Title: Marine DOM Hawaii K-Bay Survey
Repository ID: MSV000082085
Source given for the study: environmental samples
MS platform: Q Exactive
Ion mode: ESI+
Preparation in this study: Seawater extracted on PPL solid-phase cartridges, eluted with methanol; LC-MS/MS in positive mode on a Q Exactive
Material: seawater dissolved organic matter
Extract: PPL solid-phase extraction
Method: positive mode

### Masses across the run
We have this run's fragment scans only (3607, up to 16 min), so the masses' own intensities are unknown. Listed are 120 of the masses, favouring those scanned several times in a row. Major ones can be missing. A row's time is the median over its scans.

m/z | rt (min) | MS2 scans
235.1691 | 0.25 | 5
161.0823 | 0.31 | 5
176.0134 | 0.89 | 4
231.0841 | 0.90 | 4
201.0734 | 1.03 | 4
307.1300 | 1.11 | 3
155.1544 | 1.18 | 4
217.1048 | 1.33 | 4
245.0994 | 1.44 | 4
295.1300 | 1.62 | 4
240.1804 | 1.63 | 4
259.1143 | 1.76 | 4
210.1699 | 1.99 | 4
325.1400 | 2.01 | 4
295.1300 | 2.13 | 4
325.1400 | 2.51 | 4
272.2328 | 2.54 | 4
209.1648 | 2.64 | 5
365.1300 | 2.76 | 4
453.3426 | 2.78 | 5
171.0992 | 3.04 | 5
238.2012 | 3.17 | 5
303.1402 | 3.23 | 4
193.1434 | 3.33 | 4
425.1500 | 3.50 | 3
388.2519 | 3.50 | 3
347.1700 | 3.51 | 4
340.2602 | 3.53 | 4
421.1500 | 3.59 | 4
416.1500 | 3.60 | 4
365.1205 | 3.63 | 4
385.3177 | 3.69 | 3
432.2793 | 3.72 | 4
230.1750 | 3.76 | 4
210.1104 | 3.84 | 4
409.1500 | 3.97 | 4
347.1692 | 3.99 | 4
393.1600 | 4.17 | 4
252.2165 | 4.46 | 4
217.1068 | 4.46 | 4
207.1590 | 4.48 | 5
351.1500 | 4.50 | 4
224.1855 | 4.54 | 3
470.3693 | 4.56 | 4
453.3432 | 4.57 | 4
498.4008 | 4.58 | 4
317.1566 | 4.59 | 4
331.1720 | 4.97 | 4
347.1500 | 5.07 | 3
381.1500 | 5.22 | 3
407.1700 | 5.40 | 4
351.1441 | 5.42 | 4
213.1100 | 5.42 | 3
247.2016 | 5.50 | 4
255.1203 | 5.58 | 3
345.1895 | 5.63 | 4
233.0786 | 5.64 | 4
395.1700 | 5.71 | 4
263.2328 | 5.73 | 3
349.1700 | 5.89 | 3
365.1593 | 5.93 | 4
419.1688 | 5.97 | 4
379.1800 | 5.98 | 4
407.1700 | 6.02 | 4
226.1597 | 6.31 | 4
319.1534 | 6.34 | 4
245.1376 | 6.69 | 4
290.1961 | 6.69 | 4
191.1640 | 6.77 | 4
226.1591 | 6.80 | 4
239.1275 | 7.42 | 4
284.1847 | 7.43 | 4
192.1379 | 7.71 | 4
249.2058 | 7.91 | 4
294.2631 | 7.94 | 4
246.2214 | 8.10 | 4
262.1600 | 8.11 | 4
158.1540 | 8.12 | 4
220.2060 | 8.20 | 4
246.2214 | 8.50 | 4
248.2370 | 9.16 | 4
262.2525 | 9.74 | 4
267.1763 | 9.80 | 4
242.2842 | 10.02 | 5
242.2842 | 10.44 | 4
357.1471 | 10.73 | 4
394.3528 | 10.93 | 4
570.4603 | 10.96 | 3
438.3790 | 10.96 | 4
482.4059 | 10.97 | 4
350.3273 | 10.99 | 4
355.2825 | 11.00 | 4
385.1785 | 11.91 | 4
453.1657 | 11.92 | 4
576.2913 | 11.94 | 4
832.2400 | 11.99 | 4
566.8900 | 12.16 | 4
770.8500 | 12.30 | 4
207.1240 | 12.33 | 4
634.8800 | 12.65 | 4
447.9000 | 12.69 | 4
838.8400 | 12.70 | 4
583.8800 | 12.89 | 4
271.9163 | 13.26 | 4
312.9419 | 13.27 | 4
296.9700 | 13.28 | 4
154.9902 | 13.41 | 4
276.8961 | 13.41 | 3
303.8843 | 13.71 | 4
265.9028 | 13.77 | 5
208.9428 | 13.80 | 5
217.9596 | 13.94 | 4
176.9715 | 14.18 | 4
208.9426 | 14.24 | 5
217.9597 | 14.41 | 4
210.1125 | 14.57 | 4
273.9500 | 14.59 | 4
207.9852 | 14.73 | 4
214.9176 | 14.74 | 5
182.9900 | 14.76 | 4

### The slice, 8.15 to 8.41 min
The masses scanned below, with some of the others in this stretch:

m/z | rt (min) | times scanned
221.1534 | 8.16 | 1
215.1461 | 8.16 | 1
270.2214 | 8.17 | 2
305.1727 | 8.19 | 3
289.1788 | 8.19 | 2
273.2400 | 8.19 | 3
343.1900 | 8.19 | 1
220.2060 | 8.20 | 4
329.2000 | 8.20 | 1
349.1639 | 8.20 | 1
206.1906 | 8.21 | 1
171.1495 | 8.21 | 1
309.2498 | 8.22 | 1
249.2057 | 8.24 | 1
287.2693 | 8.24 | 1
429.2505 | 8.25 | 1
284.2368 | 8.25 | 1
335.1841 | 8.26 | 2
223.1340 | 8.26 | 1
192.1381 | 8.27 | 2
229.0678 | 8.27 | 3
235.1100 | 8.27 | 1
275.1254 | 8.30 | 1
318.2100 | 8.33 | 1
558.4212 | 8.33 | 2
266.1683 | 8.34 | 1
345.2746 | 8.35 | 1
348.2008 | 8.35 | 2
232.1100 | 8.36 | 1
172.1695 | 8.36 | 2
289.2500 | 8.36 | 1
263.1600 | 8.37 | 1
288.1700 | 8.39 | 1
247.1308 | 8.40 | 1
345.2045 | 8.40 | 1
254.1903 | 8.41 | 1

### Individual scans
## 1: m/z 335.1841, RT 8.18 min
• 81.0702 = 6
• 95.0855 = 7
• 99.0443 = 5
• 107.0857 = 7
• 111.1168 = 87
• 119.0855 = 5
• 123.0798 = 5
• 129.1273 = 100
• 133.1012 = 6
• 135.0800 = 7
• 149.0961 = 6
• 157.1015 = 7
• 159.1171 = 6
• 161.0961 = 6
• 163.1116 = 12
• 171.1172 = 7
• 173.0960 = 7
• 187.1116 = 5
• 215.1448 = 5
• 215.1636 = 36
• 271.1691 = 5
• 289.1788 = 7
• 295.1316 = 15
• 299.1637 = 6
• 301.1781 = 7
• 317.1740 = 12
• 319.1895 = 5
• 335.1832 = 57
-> Ion formula probably C19H27O5+. Confidence 0.81.
Assigned peaks: 81.0702 C6H9+; 95.0855 C7H11+; 99.0443 C5H7O2+; 107.0857 C8H11+; 111.1168 C8H15+; 119.0855 C9H11+; 123.0798 C8H11O+; 129.1273 C8H17O+; 133.1012 C10H13+; 135.0800 C9H11O+; 149.0961 C10H13O+ (loss of C9H14O4); 157.1015 C12H13+ (loss of C7H14O5); 159.1171 C12H15+ (loss of C7H12O5); 161.0961 C11H13O+ (loss of C8H14O4); 163.1116 C11H15O+ (loss of C8H12O4); 171.1172 C13H15+ (loss of C6H12O5); 173.0960 C12H13O+ (loss of C7H14O4); 187.1116 C13H15O+ (loss of C6H12O4); 215.1636 C12H23O3+ (loss of C7H4O2); 271.1691 C18H23O2+ (loss of CH2O2 + H2O); 289.1788 C18H25O3+ (loss of CH2O2); 299.1637 C19H23O3+ (loss of 2 H2O); 317.1740 C19H25O4+ (loss of H2O); 335.1832 C19H27O5+ (precursor)

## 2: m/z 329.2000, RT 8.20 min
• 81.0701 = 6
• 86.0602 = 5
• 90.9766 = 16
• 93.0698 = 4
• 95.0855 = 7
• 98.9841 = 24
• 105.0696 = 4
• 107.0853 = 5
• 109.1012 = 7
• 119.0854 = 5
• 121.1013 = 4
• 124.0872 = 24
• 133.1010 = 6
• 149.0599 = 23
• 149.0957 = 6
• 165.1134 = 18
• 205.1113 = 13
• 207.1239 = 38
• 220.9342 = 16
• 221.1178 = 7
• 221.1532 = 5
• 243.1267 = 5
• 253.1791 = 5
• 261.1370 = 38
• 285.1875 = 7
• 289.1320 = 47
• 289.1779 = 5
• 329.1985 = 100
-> Precursor loses C5H8 to 261.1370. Small ions: 133.1010 C10H13+, 121.1013 C9H13+, 119.0854 C9H11+, 109.1012 C8H13+, 107.0853 C8H11+, 105.0696 C8H9+, 95.0855 C7H11+, 93.0698 C7H9+, 86.0602 C4H8NO+, 81.0701 C6H9+.

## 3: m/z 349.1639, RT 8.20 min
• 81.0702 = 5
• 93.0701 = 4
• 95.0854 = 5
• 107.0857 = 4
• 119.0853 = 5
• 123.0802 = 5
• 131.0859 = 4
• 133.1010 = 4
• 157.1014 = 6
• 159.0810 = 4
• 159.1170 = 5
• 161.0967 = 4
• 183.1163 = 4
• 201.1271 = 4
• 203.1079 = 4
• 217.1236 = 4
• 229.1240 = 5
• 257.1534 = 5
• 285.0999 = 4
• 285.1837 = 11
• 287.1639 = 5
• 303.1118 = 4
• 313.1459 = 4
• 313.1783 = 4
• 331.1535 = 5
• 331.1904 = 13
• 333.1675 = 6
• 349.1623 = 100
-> C19H25O6+; most likely C19H24O6 as [M+H]+. No structure assigned. Confidence 0.75.
Assigned peaks: 81.0702 C6H9+; 93.0701 C7H9+; 95.0854 C7H11+; 107.0857 C8H11+; 119.0853 C9H11+; 123.0802 C8H11O+; 131.0859 C10H11+; 133.1010 C10H13+; 157.1014 C12H13+ (loss of C7H12O6); 159.0810 C11H11O+ (loss of C8H14O5); 159.1170 C12H15+ (loss of C7H10O6); 161.0967 C11H13O+ (loss of C8H12O5); 183.1163 C14H15+ (loss of C5H10O6); 201.1271 C14H17O+ (loss of C5H8O5); 203.1079 C13H15O2+ (loss of C6H10O4); 217.1236 C14H17O2+ (loss of C5H8O4); 229.1240 C15H17O2+ (loss of C4H8O4); 257.1534 C17H21O2+ (loss of C2H4O4); 287.1639 C18H23O3+ (loss of CH2O3); 331.1535 C19H23O5+ (loss of H2O); 349.1623 C19H25O6+ (precursor)

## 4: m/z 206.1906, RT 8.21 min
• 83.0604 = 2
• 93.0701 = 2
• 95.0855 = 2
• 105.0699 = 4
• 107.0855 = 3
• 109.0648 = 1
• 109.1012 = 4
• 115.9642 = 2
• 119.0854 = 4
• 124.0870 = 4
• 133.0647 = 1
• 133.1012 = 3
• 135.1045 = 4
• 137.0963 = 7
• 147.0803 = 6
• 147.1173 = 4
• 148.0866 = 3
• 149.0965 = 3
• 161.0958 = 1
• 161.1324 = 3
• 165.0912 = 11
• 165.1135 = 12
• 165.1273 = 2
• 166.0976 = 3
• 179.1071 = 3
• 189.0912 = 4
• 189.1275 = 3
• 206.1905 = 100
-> C14H24N+; most likely C14H23N as [M+H]+. No structure assigned.

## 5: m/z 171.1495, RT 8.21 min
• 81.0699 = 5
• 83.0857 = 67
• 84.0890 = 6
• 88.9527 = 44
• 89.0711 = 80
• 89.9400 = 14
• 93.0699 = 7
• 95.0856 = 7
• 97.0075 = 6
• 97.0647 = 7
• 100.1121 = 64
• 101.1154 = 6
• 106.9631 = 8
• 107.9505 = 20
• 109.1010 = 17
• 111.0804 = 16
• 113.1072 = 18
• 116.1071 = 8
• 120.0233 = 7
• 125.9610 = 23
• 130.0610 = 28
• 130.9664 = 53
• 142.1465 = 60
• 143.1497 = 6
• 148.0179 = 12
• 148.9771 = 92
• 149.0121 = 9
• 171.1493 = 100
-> C9H19N2O+; most likely C9H18N2O as [M+H]+. No structure assigned. Confidence 0.93.
Structure candidates for C9H18N2O [M+H]+, most likely first: 20% 2-amino-N-cyclohexylpropanamide, CC(N)C(=O)NC1CCCCC1; 8% 1-Cyclohexyl-3-ethylurea, CCNC(=O)NC1CCCCC1; 72% none of these
Assigned peaks: 81.0699 C6H9+ (loss of C3H10N2O); 83.0857 C6H11+ (loss of C3H8N2O); 89.0711 C3H9N2O+ (loss of C6H10); 93.0699 C7H9+; 95.0856 C7H11+ (loss of C2H8N2O); 97.0647 C6H9O+ (loss of C3H10N2); 100.1121 C6H14N+ (loss of C3H5NO); 109.1010 C8H13+ (loss of CH6N2O); 111.0804 C7H11O+ (loss of C2H8N2); 113.1072 C6H13N2+ (loss of C3H6O); 116.1071 C6H14NO+ (loss of C3H5N); 171.1493 C9H19N2O+ (precursor)

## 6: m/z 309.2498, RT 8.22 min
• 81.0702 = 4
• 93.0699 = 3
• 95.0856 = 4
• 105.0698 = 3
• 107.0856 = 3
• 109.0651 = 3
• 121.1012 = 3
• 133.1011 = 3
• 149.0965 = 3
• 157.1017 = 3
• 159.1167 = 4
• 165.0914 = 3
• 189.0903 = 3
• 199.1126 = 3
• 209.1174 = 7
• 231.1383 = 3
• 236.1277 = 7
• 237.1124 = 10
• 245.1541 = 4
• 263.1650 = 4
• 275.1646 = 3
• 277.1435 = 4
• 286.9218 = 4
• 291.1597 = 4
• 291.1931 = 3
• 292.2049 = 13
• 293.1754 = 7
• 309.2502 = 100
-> Ion formula probably C16H34N2NaO2+. Another ion of the same compound would help confirm this.

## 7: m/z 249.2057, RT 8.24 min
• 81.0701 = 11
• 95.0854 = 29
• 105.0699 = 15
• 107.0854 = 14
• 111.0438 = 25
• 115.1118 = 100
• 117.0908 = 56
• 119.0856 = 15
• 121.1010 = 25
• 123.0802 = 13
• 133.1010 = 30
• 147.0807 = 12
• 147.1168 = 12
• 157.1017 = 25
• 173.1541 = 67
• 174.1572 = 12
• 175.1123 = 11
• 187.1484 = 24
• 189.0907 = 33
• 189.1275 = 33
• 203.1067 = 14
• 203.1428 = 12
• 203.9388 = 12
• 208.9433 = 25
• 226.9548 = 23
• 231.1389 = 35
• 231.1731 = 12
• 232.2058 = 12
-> C13H29O4+; most likely C13H28O4 as [M+H]+. No structure assigned. Confidence 0.94. Likely class: Organooxygen compounds.
Assigned peaks: 81.0701 C6H9+; 95.0854 C7H11+; 105.0699 C8H9+; 107.0854 C8H11+; 115.1118 C7H15O+ (loss of C6H14O3); 117.0908 C6H13O2+ (loss of C7H16O2); 119.0856 C9H11+; 121.1010 C9H13+; 123.0802 C8H11O+; 133.1010 C10H13+; 147.1168 C11H15+; 173.1541 C10H21O2+ (loss of C3H8O2)

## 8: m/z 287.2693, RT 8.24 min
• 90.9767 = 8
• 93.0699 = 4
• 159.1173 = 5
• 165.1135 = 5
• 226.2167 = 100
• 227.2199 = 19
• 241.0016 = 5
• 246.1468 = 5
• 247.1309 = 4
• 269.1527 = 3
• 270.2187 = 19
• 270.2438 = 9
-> Ranked ion formulas (unconfirmed): C16H35N2O2+ 0.48.

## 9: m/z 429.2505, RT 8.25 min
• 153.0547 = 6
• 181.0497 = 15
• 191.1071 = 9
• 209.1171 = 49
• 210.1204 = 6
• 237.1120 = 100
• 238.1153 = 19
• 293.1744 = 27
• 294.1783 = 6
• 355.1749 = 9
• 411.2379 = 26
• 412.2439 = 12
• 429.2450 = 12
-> C22H37O8+; most likely C22H36O8 as [M+H]+. No structure assigned. Confidence 0.90.
Assigned peaks: 153.0547 C8H9O3+; 181.0497 C9H9O4+; 191.1071 C12H15O2+; 209.1171 C12H17O3+; 237.1120 C13H17O4+ (loss of C9H20O4); 293.1744 C17H25O4+ (loss of C5H12O4); 355.1749 C18H27O7+ (loss of C4H10O); 411.2379 C22H35O7+ (loss of H2O); 429.2450 C22H37O8+ (precursor)

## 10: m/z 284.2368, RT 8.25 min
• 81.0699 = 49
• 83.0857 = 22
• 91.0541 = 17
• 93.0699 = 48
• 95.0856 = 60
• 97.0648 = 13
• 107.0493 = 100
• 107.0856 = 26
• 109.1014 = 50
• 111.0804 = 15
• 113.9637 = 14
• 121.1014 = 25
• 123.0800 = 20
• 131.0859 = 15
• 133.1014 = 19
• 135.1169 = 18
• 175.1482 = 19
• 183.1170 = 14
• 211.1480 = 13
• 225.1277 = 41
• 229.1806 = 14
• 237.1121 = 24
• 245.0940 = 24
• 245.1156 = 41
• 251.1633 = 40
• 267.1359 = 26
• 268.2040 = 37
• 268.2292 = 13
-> Small ions: 135.1169 C10H15+, 133.1014 C10H13+, 131.0859 C10H11+, 121.1014 C9H13+, 109.1014 C8H13+, 107.0856 C8H11+, 95.0856 C7H11+, 93.0699 C7H9+, 91.0541 C7H7+, 83.0857 C6H11+, 81.0699 C6H9+.

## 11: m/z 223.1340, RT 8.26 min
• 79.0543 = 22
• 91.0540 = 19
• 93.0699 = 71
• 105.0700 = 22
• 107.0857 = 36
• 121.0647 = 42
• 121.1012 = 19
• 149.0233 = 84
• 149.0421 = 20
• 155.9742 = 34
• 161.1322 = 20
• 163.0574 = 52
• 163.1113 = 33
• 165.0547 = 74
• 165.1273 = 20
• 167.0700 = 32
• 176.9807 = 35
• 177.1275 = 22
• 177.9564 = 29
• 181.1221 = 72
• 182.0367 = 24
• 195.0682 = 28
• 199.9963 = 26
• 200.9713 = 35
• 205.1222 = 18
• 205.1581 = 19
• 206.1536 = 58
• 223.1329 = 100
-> C13H19O3+; most likely C13H18O3 as [M+H]+. No structure assigned. Confidence 0.76.
Assigned peaks: 79.0543 C6H7+ (loss of C7H12O3); 91.0540 C7H7+ (loss of C6H12O3); 93.0699 C7H9+ (loss of C6H10O3); 105.0700 C8H9+ (loss of C5H10O3); 107.0857 C8H11+ (loss of C5H8O3); 121.0647 C8H9O+ (loss of C5H10O2); 121.1012 C9H13+ (loss of C4H6O3); 161.1322 C12H17+ (loss of CH2O3); 163.1113 C11H15O+ (loss of C2H4O2); 165.0547 C9H9O3+ (loss of C4H10); 165.1273 C11H17O+ (loss of C2H2O2); 167.0700 C9H11O3+ (loss of C4H8); 177.1275 C12H17O+ (loss of CH2O2); 181.1221 C11H17O2+ (loss of C2H2O); 205.1222 C13H17O2+ (loss of H2O); 223.1329 C13H19O3+ (precursor)

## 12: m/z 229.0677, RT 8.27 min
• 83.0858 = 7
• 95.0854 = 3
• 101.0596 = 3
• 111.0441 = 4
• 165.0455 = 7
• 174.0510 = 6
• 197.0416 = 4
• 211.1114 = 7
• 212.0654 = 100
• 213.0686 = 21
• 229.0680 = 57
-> Ion formula probably C14H13OS+. The call may need more than this one scan. Confidence 0.70.
Structure candidates for C14H12OS [M+H]+, most likely first: 11% 2,8-dimethyldibenzothiophene 5-oxide, Cc1ccc2c(c1)-c1cc(C)ccc1S2=O; 3% 2-methyl-9H-thioxanthene 10-oxide, Cc1ccc2c(c1)Cc1ccccc1S2=O; 86% none of these
Assigned peaks: 212.0654 C14H12S+•; 229.0680 C14H13OS+ (precursor)

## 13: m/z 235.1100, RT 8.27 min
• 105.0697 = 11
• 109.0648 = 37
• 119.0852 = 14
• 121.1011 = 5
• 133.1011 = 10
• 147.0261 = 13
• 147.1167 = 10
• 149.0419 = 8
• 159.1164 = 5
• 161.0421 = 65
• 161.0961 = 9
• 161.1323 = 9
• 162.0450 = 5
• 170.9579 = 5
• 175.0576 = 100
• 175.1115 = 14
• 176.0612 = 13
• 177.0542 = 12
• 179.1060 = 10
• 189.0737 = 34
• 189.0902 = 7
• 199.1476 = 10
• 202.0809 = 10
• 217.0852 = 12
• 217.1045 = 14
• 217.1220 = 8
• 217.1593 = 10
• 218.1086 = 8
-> Small ions: 159.1164 C12H15+, 147.1167 C11H15+, 133.1011 C10H13+, 121.1011 C9H13+, 119.0852 C9H11+, 105.0697 C8H9+.

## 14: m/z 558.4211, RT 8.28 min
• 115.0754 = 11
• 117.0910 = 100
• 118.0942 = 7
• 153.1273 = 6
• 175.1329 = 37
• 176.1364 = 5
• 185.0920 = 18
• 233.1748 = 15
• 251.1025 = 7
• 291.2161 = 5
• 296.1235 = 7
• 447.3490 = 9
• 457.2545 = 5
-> [M+NH4]+ of C27H56O10; best candidate, uncertain: PPG (9), CC(O)COC(C)COC(C)COC(C)COC(C)COC(C)COC(C)COC(C)COC(C)CO. Confidence 0.64. Likely class: Organooxygen compounds.
Structure candidates for C27H56O10 [M+NH4]+, most likely first: 64% PPG (9), CC(O)COC(C)COC(C)COC(C)COC(C)COC(C)COC(C)COC(C)COC(C)CO; 36% none of these
Assigned peaks: 115.0754 C6H11O2+; 117.0910 C6H13O2+; 153.1273 C10H17O+; 175.1329 C9H19O3+; 233.1748 C12H25O4+; 291.2161 C15H31O5+

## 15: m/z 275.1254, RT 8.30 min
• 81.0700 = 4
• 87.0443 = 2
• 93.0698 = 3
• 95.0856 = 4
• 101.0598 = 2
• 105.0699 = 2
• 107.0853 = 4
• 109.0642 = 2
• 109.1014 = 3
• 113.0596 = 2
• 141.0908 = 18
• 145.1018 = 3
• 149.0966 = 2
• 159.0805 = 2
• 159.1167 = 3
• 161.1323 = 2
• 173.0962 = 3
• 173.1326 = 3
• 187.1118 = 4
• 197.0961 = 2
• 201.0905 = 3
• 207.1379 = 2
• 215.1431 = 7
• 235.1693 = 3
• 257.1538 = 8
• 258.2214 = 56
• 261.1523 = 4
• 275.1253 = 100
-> Small ions: 173.1326 C13H17+, 159.1167 C12H15+, 145.1018 C11H13+, 109.1014 C8H13+, 107.0853 C8H11+, 95.0856 C7H11+, 81.0700 C6H9+.

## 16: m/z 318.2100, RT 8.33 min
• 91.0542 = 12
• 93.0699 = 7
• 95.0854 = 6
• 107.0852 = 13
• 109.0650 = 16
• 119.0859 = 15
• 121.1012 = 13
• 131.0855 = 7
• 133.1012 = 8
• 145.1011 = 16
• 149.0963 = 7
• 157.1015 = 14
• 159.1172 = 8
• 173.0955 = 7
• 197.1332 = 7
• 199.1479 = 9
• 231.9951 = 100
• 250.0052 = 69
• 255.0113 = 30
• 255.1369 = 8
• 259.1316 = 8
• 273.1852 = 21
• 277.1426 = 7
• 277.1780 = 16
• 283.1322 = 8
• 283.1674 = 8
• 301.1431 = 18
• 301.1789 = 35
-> Small ions: 107.0852 C8H11+, 95.0854 C7H11+, 93.0699 C7H9+, 91.0542 C7H7+.

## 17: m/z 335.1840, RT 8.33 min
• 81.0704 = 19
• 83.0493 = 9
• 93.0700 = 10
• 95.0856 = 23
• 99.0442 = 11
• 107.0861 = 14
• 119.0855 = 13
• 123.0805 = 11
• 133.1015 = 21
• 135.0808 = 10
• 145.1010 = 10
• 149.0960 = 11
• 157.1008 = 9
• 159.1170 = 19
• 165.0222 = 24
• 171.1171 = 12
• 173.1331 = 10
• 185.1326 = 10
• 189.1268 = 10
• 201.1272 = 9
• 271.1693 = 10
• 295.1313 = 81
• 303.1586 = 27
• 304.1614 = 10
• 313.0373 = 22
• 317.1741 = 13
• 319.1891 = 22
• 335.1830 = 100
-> Ion formula probably C19H27O5+. Confidence 0.54.
Assigned peaks: 81.0704 C6H9+; 83.0493 C5H7O+; 93.0700 C7H9+; 95.0856 C7H11+; 99.0442 C5H7O2+; 107.0861 C8H11+; 119.0855 C9H11+; 123.0805 C8H11O+; 133.1015 C10H13+; 135.0808 C9H11O+; 145.1010 C11H13+ (loss of C8H14O5); 149.0960 C10H13O+ (loss of C9H14O4); 157.1008 C12H13+ (loss of C7H14O5); 159.1170 C12H15+ (loss of C7H12O5); 171.1171 C13H15+ (loss of C6H12O5); 173.1331 C13H17+ (loss of C6H10O5); 185.1326 C14H17+ (loss of C5H10O5); 189.1268 C13H17O+ (loss of C6H10O4); 201.1272 C14H17O+ (loss of C5H10O4); 271.1693 C18H23O2+ (loss of CH2O2 + H2O); 303.1586 C18H23O4+ (loss of CH4O); 317.1741 C19H25O4+ (loss of H2O); 335.1830 C19H27O5+ (precursor)

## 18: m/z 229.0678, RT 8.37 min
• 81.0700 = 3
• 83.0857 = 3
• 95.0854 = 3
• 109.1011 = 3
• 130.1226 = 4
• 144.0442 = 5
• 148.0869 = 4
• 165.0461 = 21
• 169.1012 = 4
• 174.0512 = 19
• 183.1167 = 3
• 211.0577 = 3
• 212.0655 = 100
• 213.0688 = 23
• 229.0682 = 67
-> Ion formula probably C14H13OS+. The call may need more than this one scan. Confidence 0.70.
Structure candidates for C14H12OS [M+H]+, most likely first: 11% 2,8-dimethyldibenzothiophene 5-oxide, Cc1ccc2c(c1)-c1cc(C)ccc1S2=O; 3% 2-methyl-9H-thioxanthene 10-oxide, Cc1ccc2c(c1)Cc1ccccc1S2=O; 86% none of these
Assigned peaks: 169.1012 C13H13+ (loss of COS); 212.0655 C14H12S+•; 229.0682 C14H13OS+ (precursor)

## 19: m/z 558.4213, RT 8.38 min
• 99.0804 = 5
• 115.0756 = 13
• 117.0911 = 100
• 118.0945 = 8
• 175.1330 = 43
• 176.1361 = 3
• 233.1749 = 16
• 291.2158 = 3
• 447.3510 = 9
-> [M+NH4]+ of C27H56O10; best candidate, uncertain: PPG (9), CC(O)COC(C)COC(C)COC(C)COC(C)COC(C)COC(C)COC(C)COC(C)CO. Confidence 0.67. Likely class: Organooxygen compounds.
Structure candidates for C27H56O10 [M+NH4]+, most likely first: 67% PPG (9), CC(O)COC(C)COC(C)COC(C)COC(C)COC(C)COC(C)COC(C)COC(C)CO; 33% none of these
Assigned peaks: 99.0804 C6H11O+; 115.0756 C6H11O2+; 117.0911 C6H13O2+; 175.1330 C9H19O3+; 233.1749 C12H25O4+

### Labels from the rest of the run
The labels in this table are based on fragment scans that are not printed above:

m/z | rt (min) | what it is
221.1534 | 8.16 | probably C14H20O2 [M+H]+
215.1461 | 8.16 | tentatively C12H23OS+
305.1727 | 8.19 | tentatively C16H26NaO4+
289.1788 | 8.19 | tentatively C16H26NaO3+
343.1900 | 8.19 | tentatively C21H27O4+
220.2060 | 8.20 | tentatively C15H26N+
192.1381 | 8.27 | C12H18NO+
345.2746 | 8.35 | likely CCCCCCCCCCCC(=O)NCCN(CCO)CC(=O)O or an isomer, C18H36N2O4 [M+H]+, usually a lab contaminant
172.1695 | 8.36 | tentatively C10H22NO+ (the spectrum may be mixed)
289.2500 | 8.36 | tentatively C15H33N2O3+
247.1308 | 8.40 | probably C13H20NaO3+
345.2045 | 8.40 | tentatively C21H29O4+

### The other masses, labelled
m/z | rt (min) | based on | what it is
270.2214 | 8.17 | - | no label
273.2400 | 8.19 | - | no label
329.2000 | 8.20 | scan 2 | no label
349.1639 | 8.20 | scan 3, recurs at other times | probably C19H24O6 [M+H]+ (perhaps background, or a peak's tail)
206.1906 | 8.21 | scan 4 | probably C14H23N [M+H]+
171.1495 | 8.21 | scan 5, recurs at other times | probably C9H18N2O [M+H]+ (perhaps background, or a peak's tail)
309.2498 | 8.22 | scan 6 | tentatively C16H34N2NaO2+
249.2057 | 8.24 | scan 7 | probably C13H28O4 [M+H]+
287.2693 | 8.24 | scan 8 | no label
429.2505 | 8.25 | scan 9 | probably C22H36O8 [M+H]+
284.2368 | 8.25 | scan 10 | no label
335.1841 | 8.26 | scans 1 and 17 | tentatively C19H27O5+
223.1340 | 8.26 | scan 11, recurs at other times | probably C13H18O3 [M+H]+ (perhaps background, or a peak's tail)
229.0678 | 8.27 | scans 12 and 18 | tentatively C14H13OS+
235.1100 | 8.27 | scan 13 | no label
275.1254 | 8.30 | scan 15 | no label
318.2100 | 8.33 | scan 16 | no label
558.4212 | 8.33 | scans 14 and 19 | tentatively PPG (9), C27H56O10 [M+NH4]+, usually a lab contaminant
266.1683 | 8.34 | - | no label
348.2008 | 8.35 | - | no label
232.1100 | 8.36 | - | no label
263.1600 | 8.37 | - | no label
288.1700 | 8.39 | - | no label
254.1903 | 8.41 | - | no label